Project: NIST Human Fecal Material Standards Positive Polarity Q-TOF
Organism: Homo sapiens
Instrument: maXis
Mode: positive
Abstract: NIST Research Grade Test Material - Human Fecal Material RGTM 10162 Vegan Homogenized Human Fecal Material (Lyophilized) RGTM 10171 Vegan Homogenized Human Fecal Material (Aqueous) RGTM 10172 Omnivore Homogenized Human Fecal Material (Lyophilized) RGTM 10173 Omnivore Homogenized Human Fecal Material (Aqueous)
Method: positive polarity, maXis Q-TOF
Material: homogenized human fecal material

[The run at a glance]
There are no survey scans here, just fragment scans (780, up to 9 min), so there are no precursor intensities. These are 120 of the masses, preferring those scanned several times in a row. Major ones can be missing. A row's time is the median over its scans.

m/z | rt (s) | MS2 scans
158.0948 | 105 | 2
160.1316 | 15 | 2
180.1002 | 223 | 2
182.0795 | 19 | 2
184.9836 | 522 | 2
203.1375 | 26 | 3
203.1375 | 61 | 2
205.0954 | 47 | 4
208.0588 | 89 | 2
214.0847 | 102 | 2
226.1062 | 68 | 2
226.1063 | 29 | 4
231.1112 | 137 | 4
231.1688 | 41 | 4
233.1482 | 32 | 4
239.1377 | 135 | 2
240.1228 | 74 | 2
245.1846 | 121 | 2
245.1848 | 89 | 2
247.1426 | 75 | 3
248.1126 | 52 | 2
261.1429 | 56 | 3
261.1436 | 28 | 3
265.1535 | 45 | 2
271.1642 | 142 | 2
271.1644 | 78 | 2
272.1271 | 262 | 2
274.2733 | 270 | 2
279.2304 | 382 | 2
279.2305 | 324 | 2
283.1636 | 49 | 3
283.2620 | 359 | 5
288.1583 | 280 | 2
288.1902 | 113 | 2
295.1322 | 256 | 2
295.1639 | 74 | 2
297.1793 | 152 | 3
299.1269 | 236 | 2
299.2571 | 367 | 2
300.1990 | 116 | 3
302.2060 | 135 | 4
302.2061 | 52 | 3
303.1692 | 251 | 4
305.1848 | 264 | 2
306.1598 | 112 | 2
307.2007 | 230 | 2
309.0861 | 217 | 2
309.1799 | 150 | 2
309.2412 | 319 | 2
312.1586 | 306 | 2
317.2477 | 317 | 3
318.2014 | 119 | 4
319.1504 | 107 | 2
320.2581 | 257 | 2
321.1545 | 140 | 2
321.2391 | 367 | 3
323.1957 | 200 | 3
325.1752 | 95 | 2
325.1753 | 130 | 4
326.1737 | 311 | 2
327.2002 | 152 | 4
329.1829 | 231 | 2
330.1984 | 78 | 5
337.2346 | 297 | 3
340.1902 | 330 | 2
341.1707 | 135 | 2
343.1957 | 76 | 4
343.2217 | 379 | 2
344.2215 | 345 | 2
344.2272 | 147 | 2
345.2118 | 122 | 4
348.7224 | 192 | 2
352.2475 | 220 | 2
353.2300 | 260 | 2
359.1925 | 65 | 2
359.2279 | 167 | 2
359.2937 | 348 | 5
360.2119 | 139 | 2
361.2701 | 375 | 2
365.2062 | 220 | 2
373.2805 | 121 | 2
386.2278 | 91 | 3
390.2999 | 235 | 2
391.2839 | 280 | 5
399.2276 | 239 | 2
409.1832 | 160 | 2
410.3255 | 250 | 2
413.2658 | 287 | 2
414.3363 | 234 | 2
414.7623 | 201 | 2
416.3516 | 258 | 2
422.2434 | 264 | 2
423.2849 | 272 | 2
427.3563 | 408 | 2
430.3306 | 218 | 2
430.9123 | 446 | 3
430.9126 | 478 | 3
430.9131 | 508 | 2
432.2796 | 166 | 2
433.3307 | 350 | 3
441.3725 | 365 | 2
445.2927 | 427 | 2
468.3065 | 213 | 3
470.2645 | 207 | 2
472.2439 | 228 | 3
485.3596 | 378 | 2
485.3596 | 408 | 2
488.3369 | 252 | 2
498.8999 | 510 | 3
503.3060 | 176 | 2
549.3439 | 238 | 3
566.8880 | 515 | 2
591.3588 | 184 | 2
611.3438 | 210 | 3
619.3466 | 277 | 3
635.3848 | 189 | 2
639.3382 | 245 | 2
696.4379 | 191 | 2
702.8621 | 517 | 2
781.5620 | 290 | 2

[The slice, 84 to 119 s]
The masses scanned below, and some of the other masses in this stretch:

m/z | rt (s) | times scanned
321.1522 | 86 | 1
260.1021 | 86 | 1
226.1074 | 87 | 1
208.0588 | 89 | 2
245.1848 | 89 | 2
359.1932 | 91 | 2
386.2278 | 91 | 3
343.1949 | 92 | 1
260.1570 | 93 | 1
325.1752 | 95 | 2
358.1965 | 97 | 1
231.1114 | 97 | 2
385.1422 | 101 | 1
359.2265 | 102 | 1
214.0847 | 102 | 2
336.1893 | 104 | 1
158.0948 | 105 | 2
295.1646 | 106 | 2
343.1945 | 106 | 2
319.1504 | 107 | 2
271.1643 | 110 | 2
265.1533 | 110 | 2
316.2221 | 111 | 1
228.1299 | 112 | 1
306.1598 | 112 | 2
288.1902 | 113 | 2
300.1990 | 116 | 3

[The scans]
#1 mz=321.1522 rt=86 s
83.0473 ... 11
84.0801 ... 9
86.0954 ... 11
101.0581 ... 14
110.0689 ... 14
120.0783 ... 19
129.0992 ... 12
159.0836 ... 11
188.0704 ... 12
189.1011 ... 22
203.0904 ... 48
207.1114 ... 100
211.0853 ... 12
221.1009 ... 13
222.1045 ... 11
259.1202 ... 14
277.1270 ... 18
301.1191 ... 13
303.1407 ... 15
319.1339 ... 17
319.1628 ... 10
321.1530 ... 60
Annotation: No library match. No formula scored well. Neutral losses: H2O to 303.1407. Low-mass fragments fit 86.0954 C5H12N+, 84.0801 C5H10N+.

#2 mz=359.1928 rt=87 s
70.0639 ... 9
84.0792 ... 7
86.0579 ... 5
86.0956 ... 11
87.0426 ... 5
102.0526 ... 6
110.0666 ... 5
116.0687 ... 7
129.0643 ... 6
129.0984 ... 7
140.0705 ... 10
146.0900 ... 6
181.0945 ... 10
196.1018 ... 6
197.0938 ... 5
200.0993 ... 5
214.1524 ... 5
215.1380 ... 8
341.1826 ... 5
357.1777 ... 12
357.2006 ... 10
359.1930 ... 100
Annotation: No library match. No formula scored well. Low-mass fragments fit 146.0900 C5H12N3O2+, 116.0687 C5H10NO2+, 102.0526 C4H8NO2+, 87.0426 C4H7O2+, 86.0956 C5H12N+, 86.0579 C4H8NO+, 84.0792 C5H10N+, 70.0639 C4H8N+.

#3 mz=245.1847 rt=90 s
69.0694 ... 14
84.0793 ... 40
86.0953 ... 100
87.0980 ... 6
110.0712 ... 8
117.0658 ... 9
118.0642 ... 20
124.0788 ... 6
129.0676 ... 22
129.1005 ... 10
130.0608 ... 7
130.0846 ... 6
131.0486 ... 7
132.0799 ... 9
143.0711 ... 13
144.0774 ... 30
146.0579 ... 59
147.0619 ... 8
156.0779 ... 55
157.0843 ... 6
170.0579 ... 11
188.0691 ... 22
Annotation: Ion C12H25N2O3+, likely [M+H]+ of C12H24N2O3; structure open. Estimated probability 0.91. Class: Carboxylic acids and derivatives.
Peaks: 69.0694 = C5H9+; 84.0793 = C5H10N+; 86.0953 = C5H12N+; 117.0658 = C4H9N2O2+; 118.0642 = C8H8N+; 129.0676 = C10H9+; 129.1005 = C6H13N2O+; 130.0846 = C6H12NO2+; 131.0486 = C9H7O+; 132.0799 = C9H10N+; 157.0843 = C8H13O3+ (C4H12N2 lost)

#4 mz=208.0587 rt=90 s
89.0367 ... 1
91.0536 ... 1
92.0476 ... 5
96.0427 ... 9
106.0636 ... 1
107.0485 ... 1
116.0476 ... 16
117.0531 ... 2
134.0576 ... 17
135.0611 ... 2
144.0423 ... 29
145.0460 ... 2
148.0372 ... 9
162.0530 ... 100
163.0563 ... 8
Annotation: Ion C10H10NO4+, likely [M+H]+ of C10H9NO4; structure open. Estimated probability 1.00. Class: Indoles and derivatives.
Possible structures for C10H9NO4 [M+H]+ (probability): 2-(7-hydroxy-2-oxo-1,3-dihydroindol-3-yl)acetic acid, O=C(O)CC1C(=O)Nc2c(O)cccc21: 14%; 2-(6-hydroxy-2-oxo-1,3-dihydroindol-3-yl)acetic acid, O=C(O)CC1C(=O)Nc2cc(O)ccc21: 5%; 2-(5-hydroxy-2-oxo-1,3-dihydroindol-3-yl)acetic acid, O=C(O)CC1C(=O)Nc2ccc(O)cc21 (in silico): 3%; none of these: 78%
Peaks: 92.0476 = C6H6N+; 96.0427 = C5H6NO+; 116.0476 = C8H6N+ (C2H4O4 lost); 134.0576 = C8H8NO+ (C2H2O3 lost); 144.0423 = C9H6NO+ (CH2O2 + H2O lost); 148.0372 = C8H6NO2+ (C2H4O2 lost); 162.0530 = C9H8NO2+ (CH2O2 lost)

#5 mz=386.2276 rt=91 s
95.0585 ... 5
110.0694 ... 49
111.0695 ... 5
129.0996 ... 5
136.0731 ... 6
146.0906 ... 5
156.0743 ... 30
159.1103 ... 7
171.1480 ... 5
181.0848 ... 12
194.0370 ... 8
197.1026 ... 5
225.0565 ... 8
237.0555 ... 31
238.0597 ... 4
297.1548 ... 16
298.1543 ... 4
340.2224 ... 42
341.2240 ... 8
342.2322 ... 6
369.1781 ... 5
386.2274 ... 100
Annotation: Best ion formula, uncertain: C18H32N3O6+. A better scan would help confirm this. Estimated probability 0.75.
Peaks: 95.0585 = C5H7N2+; 110.0694 = C5H8N3+; 129.0996 = C6H13N2O+; 136.0731 = C8H10NO+; 146.0906 = C5H12N3O2+; 156.0743 = C6H10N3O2+; 159.1103 = C7H15N2O2+; 171.1480 = C9H19N2O+; 181.0848 = C10H13O3+; 194.0370 = C4H8N3O6+; 297.1548 = C18H21N2O2+; 342.2322 = C17H32N3O4+ (CO2 lost); 386.2274 = C18H32N3O6+ precursor

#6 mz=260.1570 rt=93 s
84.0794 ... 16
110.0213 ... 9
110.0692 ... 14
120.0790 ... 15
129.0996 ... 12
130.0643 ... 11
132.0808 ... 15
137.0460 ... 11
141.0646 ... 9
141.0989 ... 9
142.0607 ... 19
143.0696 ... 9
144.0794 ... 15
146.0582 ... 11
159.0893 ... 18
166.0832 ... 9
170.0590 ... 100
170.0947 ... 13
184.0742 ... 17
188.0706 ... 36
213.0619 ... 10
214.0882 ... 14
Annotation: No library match. No formula scored well. Low-mass fragments fit 84.0794 C5H10N+.

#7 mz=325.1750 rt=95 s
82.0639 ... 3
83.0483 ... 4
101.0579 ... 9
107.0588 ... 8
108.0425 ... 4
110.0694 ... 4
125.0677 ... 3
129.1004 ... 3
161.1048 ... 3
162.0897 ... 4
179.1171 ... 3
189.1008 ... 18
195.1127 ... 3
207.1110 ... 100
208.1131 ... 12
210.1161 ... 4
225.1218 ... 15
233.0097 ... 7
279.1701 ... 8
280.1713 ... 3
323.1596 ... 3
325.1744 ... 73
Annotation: Best ion formula, uncertain: C16H25N2O5+. A better scan would help confirm this. Estimated probability 0.83.
Peaks: 101.0579 = C5H9O2+; 107.0588 = C6H7N2+; 189.1008 = C11H13N2O+; 207.1110 = C11H15N2O2+; 225.1218 = C11H17N2O3+; 325.1744 = C16H25N2O5+ precursor

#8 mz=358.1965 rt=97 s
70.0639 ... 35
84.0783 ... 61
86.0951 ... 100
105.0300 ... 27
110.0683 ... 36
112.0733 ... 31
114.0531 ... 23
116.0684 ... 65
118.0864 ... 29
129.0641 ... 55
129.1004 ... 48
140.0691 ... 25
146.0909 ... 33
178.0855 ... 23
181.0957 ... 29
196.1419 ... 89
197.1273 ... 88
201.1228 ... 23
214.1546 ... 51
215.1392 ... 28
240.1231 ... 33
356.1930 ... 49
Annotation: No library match. Formula candidates: C16H28N3O6+ 0.08. Neutral losses: C6H10O5 to 196.1419. Low-mass fragments fit 116.0684 C5H10NO2+, 86.0951 C5H12N+, 70.0639 C4H8N+.

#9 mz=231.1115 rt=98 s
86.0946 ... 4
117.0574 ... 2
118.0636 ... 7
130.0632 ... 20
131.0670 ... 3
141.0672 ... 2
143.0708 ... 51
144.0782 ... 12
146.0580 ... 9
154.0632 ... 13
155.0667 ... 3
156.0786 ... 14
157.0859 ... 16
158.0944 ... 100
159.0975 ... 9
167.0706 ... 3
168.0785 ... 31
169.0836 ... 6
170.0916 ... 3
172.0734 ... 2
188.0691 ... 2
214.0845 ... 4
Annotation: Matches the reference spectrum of Tetrahydroharman-3-carboxylic acid. Formula C13H14N2O2, ion [M+H]+, structure CC1NC(C(=O)O)Cc2c1[nH]c1ccccc21. Compound class: Alkaloids and derivatives > Harmala alkaloids.
Peaks: 118.0636 = C8H8N+; 130.0632 = C9H8N+ indolylmethyl (quinolinium); 144.0782 = C10H10N+ (C3H5NO2 lost); 146.0580 = C9H8NO+ (C4H7NO lost); 154.0632 = C11H8N+ (C2H7NO2 lost); 156.0786 = C11H10N+ (C2H5NO2 lost); 158.0944 = C11H12N+ (C2H3NO2 lost); 168.0785 = C12H10N+ (CH5NO2 lost); 188.0691 = C11H10NO2+ (C2H5N lost); 214.0845 = C13H12NO2+ (NH3 lost)

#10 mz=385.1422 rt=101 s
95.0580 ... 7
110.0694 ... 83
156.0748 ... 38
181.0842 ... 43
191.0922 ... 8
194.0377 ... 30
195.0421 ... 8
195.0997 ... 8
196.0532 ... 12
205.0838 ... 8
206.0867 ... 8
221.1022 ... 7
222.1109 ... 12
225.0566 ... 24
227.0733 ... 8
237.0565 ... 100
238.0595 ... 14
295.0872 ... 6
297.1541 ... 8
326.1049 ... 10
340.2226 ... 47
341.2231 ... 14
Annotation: Best ion formula, uncertain: C17H25N2O6S+. Estimated probability 0.72.
Peaks: 95.0580 = C5H7N2+; 181.0842 = C10H13O3+; 195.0997 = C11H15O3+; 205.0838 = C12H13O3+; 222.1109 = C12H16NO3+; 225.0566 = C11H13O3S+; 237.0565 = C12H13O3S+

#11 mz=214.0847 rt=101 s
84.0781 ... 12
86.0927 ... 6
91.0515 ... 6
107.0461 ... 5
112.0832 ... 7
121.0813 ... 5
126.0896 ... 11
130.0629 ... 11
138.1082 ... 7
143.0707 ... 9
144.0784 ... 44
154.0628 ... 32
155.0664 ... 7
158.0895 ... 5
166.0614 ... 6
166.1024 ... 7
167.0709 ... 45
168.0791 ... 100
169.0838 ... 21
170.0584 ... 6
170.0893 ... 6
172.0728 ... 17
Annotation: Appears at about the same time as scan 9, and together they fit one molecule, C13H14N2O2, as [M+H]+ there and [M+H-NH3]+ here. So this ion is probably C13H12NO2+.
Possible structures for C13H11NO2 [M+H]+ (probability): 5-(1H-indol-3-yl)penta-2,4-dienoic acid, O=C(O)C=CC=Cc1c[nH]c2ccccc12: 7%; 2-(3H-pyrrolo[1,2-a]indol-3-yl)acetic acid, O=C(O)CC1C=Cn2c1cc1ccccc12: 5%; none of these: 88%
Peaks: 130.0629 = C9H8N+ (C4H4O2 lost); 144.0784 = C10H10N+ (C3H2O2 lost); 154.0628 = C11H8N+ (C2H4O2 lost); 168.0791 = C12H10N+ (CH2O2 lost); 170.0584 = C11H8NO+ (C2H4O lost); 172.0728 = C11H10NO+ (C2H2O lost)

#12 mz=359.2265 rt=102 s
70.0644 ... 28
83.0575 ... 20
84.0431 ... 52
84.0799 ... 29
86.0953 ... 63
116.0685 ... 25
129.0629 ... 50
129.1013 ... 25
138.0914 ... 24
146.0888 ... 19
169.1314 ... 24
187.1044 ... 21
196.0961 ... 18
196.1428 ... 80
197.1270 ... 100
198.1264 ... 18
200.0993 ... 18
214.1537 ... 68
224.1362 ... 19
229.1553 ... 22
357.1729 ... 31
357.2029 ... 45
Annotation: Tentatively Gln-Val-Leu, CC(C)CC(NC(=O)C(NC(=O)C(N)CCC(N)=O)C(C)C)C(=O)O or a related isomer (C16H30N4O5, [M+H]+). Estimated probability 0.51.
Peaks: 70.0644 = C4H8N+; 84.0431 = C4H6NO+; 84.0799 = C5H10N+; 86.0953 = C5H12N+; 116.0685 = C5H10NO2+; 129.1013 = C6H13N2O+; 169.1314 = C9H17N2O+; 187.1044 = C8H15N2O3+; 196.0961 = C10H14NO3+; 196.1428 = C10H18N3O+; 197.1270 = C10H17N2O2+; 198.1264 = C14H16N+; 200.0993 = C8H14N3O3+; 214.1537 = C10H20N3O2+; 224.1362 = C11H18N3O2+

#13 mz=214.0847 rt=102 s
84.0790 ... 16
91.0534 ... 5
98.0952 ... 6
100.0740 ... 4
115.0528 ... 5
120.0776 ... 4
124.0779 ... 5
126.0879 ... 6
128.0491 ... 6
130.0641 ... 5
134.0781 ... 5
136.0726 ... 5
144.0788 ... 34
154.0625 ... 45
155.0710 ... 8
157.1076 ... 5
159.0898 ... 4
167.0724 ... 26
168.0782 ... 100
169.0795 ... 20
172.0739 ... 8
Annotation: Elutes with scan 9, and the two masses fit one molecule, C13H14N2O2, as [M+H]+ there and [M+H-NH3]+ here. That would make the ion C13H12NO2+.
Possible structures for C13H11NO2 [M+H]+ (probability): 5-(1H-indol-3-yl)penta-2,4-dienoic acid, O=C(O)C=CC=Cc1c[nH]c2ccccc12: 7%; 2-(3H-pyrrolo[1,2-a]indol-3-yl)acetic acid, O=C(O)CC1C=Cn2c1cc1ccccc12: 5%; none of these: 88%
Peaks: 91.0534 = C7H7+; 115.0528 = C9H7+ (C4H5NO2 lost); 128.0491 = C9H6N+ (C4H6O2 lost); 130.0641 = C9H8N+ (C4H4O2 lost); 144.0788 = C10H10N+ (C3H2O2 lost); 154.0625 = C11H8N+ (C2H4O2 lost); 168.0782 = C12H10N+ (CH2O2 lost); 172.0739 = C11H10NO+ (C2H2O lost)

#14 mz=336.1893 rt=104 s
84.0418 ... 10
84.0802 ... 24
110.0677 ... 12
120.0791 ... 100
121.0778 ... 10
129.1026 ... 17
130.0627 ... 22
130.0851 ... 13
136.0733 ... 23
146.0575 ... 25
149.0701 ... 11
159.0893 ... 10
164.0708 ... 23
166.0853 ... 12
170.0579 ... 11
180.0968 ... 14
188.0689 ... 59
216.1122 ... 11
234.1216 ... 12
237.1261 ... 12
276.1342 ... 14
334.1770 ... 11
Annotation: Ion C17H26N3O4+, likely [M+H]+ of C17H25N3O4; structure open. A better scan would help confirm this. Estimated probability 0.85.
Possible structures for C17H25N3O4 [M+H]+ (probability): Phe-Ala-Val, CC(NC(=O)C(N)Cc1ccccc1)C(=O)NC(C(=O)O)C(C)C: 7%; CC(=O)NC(Cc1ccccc1)C(=O)NC(CCCCN)C(=O)O: 3%; none of these: 90%
Peaks: 84.0802 = C5H10N+; 120.0791 = C8H10N+; 130.0627 = C9H8N+; 130.0851 = C6H12NO2+; 136.0733 = C8H10NO+; 146.0575 = C9H8NO+; 149.0701 = C8H9N2O+; 159.0893 = C10H11N2+; 166.0853 = C9H12NO2+; 170.0579 = C11H8NO+; 180.0968 = C5H14N3O4+; 188.0689 = C11H10NO2+; 234.1216 = C12H16N3O2+

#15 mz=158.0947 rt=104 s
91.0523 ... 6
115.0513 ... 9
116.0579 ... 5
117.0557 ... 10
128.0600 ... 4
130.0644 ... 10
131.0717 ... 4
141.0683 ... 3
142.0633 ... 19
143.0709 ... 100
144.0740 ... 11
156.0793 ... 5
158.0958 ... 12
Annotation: Ion C11H12N+, likely [M+H]+ of C11H11N; structure open. Estimated probability 0.79.
Peaks: 91.0523 = C7H7+ (C4H5N lost); 130.0644 = C9H8N+ (C2H4 lost); 142.0633 = C10H8N+ (CH4 lost); 158.0958 = C11H12N+ precursor

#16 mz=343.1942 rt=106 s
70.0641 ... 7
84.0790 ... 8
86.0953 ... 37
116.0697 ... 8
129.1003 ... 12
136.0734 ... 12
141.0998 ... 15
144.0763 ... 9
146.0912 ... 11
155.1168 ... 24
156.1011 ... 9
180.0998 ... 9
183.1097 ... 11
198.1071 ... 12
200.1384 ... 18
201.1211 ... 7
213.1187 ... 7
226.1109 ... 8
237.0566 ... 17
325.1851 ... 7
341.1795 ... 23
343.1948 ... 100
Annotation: Ion C15H27N4O5+, likely [M+H]+ of C15H26N4O5; structure open. A better scan would help confirm this. Estimated probability 0.80.
Possible structures for C15H26N4O5 [M+H]+ (probability): Asn-Ile-Pro, CCC(C)C(NC(=O)C(N)CC(N)=O)C(=O)N1CCCC1C(=O)O: 10%; Asn-Leu-Pro, CC(C)CC(NC(=O)C(N)CC(N)=O)C(=O)N1CCCC1C(=O)O: 3%; none of these: 87%
Peaks: 70.0641 = C4H8N+; 84.0790 = C5H10N+; 86.0953 = C5H12N+; 116.0697 = C5H10NO2+; 129.1003 = C6H13N2O+; 136.0734 = C8H10NO+; 141.0998 = C7H13N2O+; 146.0912 = C5H12N3O2+; 155.1168 = C8H15N2O+; 156.1011 = C8H14NO2+; 180.0998 = C10H14NO2+; 183.1097 = C9H15N2O2+; 198.1071 = C5H16N3O5+; 201.1211 = C9H17N2O3+; 213.1187 = C5H17N4O5+; 325.1851 = C15H25N4O4+ (H2O lost); 343.1948 = C15H27N4O5+ precursor

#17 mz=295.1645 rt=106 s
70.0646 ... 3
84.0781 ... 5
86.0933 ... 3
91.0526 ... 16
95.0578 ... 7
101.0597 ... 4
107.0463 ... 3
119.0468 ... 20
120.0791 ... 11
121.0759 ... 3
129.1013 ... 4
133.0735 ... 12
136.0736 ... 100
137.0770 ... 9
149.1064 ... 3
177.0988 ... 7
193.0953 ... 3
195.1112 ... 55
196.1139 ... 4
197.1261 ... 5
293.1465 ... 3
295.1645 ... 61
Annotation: Ion C15H23N2O4+, likely [M+H]+ of C15H22N2O4; structure open. Estimated probability 0.95. Class: Carboxylic acids and derivatives.
Possible structures for C15H22N2O4 [M+H]+ (probability): H-Tyr-Ile-OH, CCC(C)C(NC(=O)C(N)Cc1ccc(O)cc1)C(=O)O: 15%; H-Tyr-Leu-OH, CC(C)CC(NC(=O)C(N)Cc1ccc(O)cc1)C(=O)O: 9%; none of these: 76%
Peaks: 91.0526 = C7H7+; 119.0468 = C8H7O+; 120.0791 = C8H10N+; 133.0735 = C8H9N2+; 136.0736 = C8H10NO+; 177.0988 = C10H13N2O+; 195.1112 = C10H15N2O2+; 197.1261 = C10H17N2O2+ (C5H6O2 lost); 295.1645 = C15H23N2O4+ precursor

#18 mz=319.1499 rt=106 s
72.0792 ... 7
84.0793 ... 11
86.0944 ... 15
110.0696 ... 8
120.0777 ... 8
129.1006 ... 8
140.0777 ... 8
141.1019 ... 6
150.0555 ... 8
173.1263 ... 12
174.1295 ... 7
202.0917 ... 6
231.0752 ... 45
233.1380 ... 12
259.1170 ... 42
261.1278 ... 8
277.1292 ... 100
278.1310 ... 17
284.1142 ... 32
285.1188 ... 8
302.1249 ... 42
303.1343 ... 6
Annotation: Best ion formula, uncertain: C14H19N6O3+. A better scan would help confirm this.

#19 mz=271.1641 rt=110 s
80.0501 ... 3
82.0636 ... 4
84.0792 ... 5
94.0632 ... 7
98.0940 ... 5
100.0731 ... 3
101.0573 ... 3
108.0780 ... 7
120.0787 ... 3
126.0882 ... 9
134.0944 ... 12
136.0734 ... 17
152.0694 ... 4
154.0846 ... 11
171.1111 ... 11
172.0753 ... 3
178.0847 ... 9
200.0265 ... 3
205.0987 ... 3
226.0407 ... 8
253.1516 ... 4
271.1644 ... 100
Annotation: Best ion formula, uncertain: C13H23N2O4+. Estimated probability 0.69.
Peaks: 82.0636 = C5H8N+; 84.0792 = C5H10N+; 94.0632 = C6H8N+; 98.0940 = C6H12N+; 101.0573 = C5H9O2+; 120.0787 = C8H10N+; 134.0944 = C9H12N+; 136.0734 = C8H10NO+; 152.0694 = C8H10NO2+; 154.0846 = C8H12NO2+; 171.1111 = C8H15N2O2+; 172.0753 = C11H10NO+; 178.0847 = C10H12NO2+; 253.1516 = C13H21N2O3+ (H2O lost); 271.1644 = C13H23N2O4+ precursor

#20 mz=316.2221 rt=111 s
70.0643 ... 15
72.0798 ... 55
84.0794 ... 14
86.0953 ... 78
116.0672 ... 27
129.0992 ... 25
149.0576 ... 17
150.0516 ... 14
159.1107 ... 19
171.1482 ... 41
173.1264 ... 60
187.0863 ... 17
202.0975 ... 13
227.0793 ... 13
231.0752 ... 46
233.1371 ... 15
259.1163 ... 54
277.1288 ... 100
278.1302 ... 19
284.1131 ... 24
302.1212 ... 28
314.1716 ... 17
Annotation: Best ion formula, uncertain: C15H30N3O4+.

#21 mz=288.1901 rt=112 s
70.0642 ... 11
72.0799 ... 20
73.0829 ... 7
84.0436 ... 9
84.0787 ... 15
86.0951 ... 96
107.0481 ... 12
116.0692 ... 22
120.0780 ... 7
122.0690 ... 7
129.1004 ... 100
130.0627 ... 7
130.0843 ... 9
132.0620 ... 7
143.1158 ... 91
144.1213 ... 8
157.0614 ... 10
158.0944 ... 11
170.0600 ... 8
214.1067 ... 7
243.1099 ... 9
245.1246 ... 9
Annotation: Best ion formula, uncertain: C13H26N3O4+. Estimated probability 0.56.
Possible structures for C13H25N3O4 [M+H]+ (probability): Gly-Ile-Val, CCC(C)C(NC(=O)CN)C(=O)NC(C(=O)O)C(C)C: 28%; Gly-Leu-Val, CC(C)CC(NC(=O)CN)C(=O)NC(C(=O)O)C(C)C: 5%; Gly-Val-Ile, CCC(C)C(NC(=O)C(NC(=O)CN)C(C)C)C(=O)O: 4%; none of these: 63%
Peaks: 70.0642 = C4H8N+; 72.0799 = C4H10N+; 84.0436 = C4H6NO+; 84.0787 = C5H10N+; 86.0951 = C5H12N+; 107.0481 = C7H7O+; 116.0692 = C5H10NO2+; 122.0690 = C6H8N3+; 129.1004 = C6H13N2O+; 130.0627 = C9H8N+; 130.0843 = C6H12NO2+; 143.1158 = C7H15N2O+; 158.0944 = C11H12N+; 214.1067 = C10H16NO4+ (C3H10N2 lost)

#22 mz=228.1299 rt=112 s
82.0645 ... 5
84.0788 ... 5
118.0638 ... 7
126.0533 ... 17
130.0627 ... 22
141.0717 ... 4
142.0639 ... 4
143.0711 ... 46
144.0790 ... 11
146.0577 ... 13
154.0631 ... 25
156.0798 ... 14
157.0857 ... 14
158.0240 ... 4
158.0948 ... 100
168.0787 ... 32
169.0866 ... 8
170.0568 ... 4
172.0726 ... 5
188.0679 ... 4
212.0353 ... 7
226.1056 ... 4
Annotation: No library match. No formula scored well.

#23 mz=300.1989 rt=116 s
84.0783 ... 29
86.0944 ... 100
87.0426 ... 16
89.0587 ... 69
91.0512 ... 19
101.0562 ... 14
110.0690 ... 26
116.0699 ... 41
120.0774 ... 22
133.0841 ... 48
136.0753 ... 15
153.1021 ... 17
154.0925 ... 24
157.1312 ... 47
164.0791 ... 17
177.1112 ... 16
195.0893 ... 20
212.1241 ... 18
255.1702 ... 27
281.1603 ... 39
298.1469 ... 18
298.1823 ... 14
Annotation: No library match. No formula scored well. Low-mass fragments fit 116.0699 C5H10NO2+, 89.0587 C4H9O2+, 87.0426 C4H7O2+, 86.0944 C5H12N+.

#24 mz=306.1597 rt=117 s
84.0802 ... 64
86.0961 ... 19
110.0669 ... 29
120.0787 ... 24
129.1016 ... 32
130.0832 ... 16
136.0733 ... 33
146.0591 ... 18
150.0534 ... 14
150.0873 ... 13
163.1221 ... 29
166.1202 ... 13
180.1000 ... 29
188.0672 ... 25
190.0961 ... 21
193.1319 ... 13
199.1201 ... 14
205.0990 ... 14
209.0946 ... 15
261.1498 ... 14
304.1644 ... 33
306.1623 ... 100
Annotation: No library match. No formula scored well. Low-mass fragments fit 86.0961 C5H12N+, 84.0802 C5H10N+.

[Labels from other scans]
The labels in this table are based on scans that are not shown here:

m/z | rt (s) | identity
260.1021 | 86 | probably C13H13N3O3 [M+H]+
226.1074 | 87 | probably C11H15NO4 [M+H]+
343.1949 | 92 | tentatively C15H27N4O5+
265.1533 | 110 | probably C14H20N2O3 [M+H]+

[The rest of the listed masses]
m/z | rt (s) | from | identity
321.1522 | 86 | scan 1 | unknown
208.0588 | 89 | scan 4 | probably C10H9NO4 [M+H]+
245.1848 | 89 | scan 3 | probably C12H24N2O3 [M+H]+
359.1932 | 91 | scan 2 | unknown
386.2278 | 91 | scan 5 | tentatively C18H32N3O6+
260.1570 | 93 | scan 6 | unknown
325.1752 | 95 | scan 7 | tentatively C16H25N2O5+
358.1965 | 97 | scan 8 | unknown
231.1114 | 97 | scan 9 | putatively Tetrahydroharman-3-carboxylic acid, C13H14N2O2 [M+H]+
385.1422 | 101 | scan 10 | tentatively C17H25N2O6S+
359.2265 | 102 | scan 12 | tentatively Gln-Val-Leu or an isomer, C16H30N4O5 [M+H]+
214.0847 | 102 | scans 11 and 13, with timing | probably [M+H-NH3]+ of the molecule that gives 231.1114 (putatively Tetrahydroharman-3-carboxylic acid)
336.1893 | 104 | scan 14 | probably C17H25N3O4 [M+H]+
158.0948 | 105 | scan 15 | probably C11H11N [M+H]+
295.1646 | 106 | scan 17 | probably C15H22N2O4 [M+H]+
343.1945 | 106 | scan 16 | probably C15H26N4O5 [M+H]+
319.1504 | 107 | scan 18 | tentatively C14H19N6O3+
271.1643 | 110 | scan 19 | tentatively C13H23N2O4+
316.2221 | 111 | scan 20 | tentatively C15H30N3O4+
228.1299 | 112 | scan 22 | unknown
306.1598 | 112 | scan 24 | unknown
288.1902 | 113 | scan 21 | tentatively C13H26N3O4+
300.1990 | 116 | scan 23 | unknown

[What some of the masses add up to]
- At 97 s, 2 masses probably come from one molecule, putatively Tetrahydroharman-3-carboxylic acid (C13H14N2O2): 231.1114 [M+H]+ and 214.0847 [M+H-NH3]+.